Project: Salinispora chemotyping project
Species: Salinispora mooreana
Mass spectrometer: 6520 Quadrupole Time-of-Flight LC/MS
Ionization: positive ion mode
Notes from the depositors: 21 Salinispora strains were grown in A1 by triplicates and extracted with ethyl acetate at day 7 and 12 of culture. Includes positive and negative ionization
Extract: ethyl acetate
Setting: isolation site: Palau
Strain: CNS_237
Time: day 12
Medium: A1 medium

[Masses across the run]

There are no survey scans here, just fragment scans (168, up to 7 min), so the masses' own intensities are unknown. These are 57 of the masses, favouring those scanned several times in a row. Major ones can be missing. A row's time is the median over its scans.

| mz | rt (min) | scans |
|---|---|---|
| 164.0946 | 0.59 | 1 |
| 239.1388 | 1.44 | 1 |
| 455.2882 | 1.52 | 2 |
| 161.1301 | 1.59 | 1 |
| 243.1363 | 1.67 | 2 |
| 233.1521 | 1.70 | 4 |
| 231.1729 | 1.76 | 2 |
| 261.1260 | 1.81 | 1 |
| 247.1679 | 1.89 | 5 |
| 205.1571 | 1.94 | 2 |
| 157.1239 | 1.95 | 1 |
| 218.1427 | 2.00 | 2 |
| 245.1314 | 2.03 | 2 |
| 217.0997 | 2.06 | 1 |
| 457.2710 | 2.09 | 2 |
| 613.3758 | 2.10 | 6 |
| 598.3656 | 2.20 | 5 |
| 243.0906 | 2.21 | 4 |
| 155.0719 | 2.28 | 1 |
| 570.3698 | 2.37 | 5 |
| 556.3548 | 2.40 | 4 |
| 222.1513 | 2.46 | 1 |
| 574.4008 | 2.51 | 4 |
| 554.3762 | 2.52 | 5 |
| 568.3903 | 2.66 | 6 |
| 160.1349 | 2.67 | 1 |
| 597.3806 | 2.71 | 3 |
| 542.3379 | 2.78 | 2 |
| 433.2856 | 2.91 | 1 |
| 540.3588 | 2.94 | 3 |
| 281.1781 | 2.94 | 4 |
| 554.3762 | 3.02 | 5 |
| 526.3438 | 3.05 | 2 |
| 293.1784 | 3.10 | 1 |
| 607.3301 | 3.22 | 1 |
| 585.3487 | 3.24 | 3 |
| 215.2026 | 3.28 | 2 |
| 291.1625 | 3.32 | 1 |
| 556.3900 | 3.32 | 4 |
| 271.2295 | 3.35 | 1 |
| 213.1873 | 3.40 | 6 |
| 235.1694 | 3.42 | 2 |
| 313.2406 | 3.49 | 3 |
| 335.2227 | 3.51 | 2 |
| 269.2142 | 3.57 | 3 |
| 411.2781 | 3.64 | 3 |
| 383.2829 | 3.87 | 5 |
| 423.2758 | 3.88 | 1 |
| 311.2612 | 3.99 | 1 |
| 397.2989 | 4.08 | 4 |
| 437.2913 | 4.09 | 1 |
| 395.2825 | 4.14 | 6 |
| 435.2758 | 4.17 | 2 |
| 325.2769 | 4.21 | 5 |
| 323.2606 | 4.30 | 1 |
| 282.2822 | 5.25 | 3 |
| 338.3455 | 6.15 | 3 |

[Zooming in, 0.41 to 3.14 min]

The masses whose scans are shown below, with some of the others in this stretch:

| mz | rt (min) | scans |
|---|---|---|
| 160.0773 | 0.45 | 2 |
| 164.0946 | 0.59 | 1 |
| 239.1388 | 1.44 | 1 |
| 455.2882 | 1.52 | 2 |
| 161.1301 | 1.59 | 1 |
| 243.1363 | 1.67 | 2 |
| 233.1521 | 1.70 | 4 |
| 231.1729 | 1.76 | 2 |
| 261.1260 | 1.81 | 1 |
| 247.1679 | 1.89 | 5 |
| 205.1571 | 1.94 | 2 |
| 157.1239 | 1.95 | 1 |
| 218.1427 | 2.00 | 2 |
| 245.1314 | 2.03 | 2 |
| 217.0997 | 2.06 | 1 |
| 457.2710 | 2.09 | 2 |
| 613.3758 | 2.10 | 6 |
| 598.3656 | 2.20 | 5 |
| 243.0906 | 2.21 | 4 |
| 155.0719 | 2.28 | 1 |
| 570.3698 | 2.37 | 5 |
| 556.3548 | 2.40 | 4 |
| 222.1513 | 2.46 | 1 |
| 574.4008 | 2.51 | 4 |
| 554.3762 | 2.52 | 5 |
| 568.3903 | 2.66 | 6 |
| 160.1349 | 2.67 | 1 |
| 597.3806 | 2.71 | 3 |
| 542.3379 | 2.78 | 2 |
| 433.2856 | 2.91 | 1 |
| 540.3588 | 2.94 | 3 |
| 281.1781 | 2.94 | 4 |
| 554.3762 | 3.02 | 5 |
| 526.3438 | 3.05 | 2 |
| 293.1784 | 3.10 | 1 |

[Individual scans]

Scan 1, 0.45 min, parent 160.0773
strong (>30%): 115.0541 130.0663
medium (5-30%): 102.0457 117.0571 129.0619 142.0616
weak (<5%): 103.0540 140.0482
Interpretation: Tentative composition C10H10NO+. A better scan would help confirm this.

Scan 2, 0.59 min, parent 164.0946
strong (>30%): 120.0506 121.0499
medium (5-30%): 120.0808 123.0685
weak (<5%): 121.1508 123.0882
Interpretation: [M+H]+ of C7H9N5; best candidate, uncertain: 6-dimethylaminopurine, CN(C)c1ncnc2nc[nH]c12.
Assigned peaks:
121.0499 C5H5N4+ (loss of C2H5N)

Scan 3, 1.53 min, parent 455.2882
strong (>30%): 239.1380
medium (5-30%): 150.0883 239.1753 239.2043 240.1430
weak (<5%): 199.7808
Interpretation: Candidate ion formulas, none certain: C22H39N4O6+, score 0.09.

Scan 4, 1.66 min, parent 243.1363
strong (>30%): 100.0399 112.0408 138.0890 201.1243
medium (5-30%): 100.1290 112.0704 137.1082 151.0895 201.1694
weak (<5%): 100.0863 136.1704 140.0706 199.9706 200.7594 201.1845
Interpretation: [M+H]+ of C11H18N2O4; best candidate, uncertain: UNII-73HDP58ZFK, CC(=O)N(O)CCCCCN1C(=O)CCC1=O. A better scan would help confirm this.
Assigned peaks:
100.0399 C4H6NO2+ (loss of C7H13NO2)
137.1082 C8H13N2+ (loss of C3H6O4)
201.1243 C9H17N2O3+ (loss of C2H2O)
Structure candidates for C11H18N2O4 [M+H]+, most likely first:
UNII-73HDP58ZFK, CC(=O)N(O)CCCCCN1C(=O)CCC1=O, p=51%
other, p=49%

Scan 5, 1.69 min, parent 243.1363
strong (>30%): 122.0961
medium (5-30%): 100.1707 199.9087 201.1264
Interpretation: [M+H]+ of C11H18N2O4; best candidate, uncertain: UNII-73HDP58ZFK, CC(=O)N(O)CCCCCN1C(=O)CCC1=O. A better scan would help confirm this.
Assigned peaks:
122.0961 C8H12N+ (loss of C3H7NO4)
Structure candidates for C11H18N2O4 [M+H]+, most likely first:
UNII-73HDP58ZFK, CC(=O)N(O)CCCCCN1C(=O)CCC1=O, p=53%
other, p=47%

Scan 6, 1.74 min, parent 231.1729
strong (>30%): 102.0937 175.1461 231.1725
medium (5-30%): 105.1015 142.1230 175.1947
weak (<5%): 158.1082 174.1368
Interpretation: No confident match or formula.

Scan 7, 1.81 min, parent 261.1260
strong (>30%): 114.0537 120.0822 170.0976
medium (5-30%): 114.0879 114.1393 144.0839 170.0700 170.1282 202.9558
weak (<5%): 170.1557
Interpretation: Ion formula C14H17N2O3+; adduct and structure open. A better scan would help confirm this.

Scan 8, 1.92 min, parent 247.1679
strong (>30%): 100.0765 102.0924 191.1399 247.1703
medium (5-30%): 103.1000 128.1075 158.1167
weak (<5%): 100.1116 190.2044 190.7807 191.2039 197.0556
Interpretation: Low-mass fragments fit 102.0924 C5H12NO+, 100.0765 C5H10NO+.

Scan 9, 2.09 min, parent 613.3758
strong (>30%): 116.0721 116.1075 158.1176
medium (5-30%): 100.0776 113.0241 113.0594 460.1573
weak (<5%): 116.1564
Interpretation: Low-mass fragments fit 116.1075 C6H14NO+, 113.0241 C5H5O3+.

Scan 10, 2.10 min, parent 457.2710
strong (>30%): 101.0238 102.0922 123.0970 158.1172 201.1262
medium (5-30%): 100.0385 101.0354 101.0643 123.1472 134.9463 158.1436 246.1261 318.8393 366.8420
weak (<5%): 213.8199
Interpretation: Low-mass fragments fit 102.0922 C5H12NO+, 101.0238 C4H5O3+. Candidate ion formulas, none certain: C26H37N2O5+, score 0.31.

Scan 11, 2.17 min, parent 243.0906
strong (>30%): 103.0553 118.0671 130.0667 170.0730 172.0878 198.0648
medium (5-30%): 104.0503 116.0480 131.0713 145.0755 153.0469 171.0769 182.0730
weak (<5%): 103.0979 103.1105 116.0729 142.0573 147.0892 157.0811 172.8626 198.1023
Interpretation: Low-mass fragments fit 104.0503 C7H6N+.

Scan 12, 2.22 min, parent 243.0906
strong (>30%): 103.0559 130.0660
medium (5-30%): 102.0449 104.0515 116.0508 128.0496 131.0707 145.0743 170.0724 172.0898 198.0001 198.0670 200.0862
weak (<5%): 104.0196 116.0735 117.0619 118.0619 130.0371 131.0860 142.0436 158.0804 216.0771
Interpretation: Mass differences fit CH3NO to 198.0670. Low-mass fragments fit 128.0496 C9H6N+.

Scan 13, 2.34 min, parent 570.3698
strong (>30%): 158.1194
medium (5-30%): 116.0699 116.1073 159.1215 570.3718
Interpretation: Low-mass fragments fit 116.1073 C6H14NO+, 116.0699 C5H10NO2+.

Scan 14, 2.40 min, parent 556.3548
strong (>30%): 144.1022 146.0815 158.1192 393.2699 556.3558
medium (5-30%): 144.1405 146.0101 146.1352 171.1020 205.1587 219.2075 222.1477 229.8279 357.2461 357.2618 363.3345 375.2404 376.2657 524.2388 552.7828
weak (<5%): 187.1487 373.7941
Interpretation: Low-mass fragments fit 146.0815 C6H12NO3+, 144.1022 C7H14NO2+.

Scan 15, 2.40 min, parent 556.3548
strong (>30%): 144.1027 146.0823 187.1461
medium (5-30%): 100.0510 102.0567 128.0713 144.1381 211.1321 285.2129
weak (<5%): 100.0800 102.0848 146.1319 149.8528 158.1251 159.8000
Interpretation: Low-mass fragments fit 144.1027 C7H14NO2+, 128.0713 C6H10NO2+.

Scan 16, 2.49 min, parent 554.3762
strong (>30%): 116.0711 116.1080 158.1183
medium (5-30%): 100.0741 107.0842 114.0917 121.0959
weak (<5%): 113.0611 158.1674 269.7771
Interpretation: Low-mass fragments fit 158.1183 C8H16NO2+, 121.0959 C4H13N2O2+, 116.0711 C5H10NO2+, 114.0917 C6H12NO+.

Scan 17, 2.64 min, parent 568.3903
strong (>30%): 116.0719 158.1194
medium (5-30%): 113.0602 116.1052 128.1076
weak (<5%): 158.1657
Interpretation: Low-mass fragments fit 128.1076 C7H14NO+, 113.0602 C6H9O2+.

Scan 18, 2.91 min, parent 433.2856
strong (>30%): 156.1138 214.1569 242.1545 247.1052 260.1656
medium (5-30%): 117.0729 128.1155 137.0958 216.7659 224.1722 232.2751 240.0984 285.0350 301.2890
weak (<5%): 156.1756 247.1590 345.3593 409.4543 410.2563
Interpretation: C28H37N2O2+; most likely C28H36N2O2 as [M+H]+. No structure assigned.
Assigned peaks:
137.0958 C9H13O+
242.1545 C16H20NO+ (loss of C12H17NO)
260.1656 C16H22NO2+ (loss of C12H15N)

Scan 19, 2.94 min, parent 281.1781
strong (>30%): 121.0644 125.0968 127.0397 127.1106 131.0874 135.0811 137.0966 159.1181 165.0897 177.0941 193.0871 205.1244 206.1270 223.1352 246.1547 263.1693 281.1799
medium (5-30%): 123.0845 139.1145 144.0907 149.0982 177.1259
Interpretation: Unknown.

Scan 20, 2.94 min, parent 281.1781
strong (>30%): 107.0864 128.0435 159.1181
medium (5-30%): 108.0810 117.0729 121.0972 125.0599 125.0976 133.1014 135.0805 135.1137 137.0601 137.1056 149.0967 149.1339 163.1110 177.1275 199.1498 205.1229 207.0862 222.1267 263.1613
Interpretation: Mass differences fit C5H8O4 to 149.1339. Low-mass fragments fit 133.1014 C10H13+, 108.0810 C7H10N+, 107.0864 C8H11+.

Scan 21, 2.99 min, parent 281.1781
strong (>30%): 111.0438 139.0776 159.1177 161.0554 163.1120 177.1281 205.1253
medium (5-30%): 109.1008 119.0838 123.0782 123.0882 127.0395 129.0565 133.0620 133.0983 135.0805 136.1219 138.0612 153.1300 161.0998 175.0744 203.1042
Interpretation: Low-mass fragments fit 159.1177 C12H15+, 109.1008 C8H13+.

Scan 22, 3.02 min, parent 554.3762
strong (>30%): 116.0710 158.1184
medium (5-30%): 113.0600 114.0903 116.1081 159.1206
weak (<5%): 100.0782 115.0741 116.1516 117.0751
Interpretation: Low-mass fragments fit 158.1184 C8H16NO2+, 116.0710 C5H10NO2+.

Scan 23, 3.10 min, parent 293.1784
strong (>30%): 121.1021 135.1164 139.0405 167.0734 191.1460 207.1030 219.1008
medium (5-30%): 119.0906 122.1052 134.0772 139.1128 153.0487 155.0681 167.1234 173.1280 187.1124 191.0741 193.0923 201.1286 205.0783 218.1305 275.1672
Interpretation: Mass differences fit H2O to 275.1672. Low-mass fragments fit 135.1164 C10H15+, 121.1021 C9H13+. Candidate ion formulas, none certain: C14H29O4S+, score 0.48.

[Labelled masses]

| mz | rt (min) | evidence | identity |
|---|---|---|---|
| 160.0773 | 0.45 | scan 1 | tentatively C10H10NO+ |
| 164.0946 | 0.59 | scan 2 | tentatively 6-dimethylaminopurine, C7H9N5 [M+H]+ |
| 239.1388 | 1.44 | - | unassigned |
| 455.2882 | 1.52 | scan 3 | unassigned |
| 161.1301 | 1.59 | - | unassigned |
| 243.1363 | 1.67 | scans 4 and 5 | tentatively UNII-73HDP58ZFK, C11H18N2O4 [M+H]+ |
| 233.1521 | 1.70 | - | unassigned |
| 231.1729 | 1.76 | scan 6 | unassigned |
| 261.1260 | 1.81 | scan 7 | probably C14H17N2O3+ |
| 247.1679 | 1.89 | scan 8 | unassigned |
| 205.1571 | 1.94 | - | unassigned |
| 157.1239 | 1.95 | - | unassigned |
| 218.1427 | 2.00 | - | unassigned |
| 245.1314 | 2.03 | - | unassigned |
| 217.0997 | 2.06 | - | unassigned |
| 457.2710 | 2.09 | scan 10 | unassigned |
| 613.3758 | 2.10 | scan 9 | unassigned |
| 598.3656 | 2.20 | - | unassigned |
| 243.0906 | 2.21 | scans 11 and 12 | unassigned |
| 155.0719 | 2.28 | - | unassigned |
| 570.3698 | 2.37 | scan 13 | unassigned |
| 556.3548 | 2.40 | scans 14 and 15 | unassigned |
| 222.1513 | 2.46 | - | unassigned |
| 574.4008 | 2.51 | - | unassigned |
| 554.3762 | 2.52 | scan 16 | unassigned |
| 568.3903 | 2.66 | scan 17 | unassigned |
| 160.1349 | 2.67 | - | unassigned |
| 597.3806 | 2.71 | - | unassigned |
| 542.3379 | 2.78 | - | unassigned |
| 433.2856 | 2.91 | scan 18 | probably C28H36N2O2 [M+H]+ |
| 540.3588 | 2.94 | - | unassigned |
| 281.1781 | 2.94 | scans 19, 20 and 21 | unassigned |
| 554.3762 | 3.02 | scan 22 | unassigned |
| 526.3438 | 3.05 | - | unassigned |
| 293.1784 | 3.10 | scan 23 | unassigned |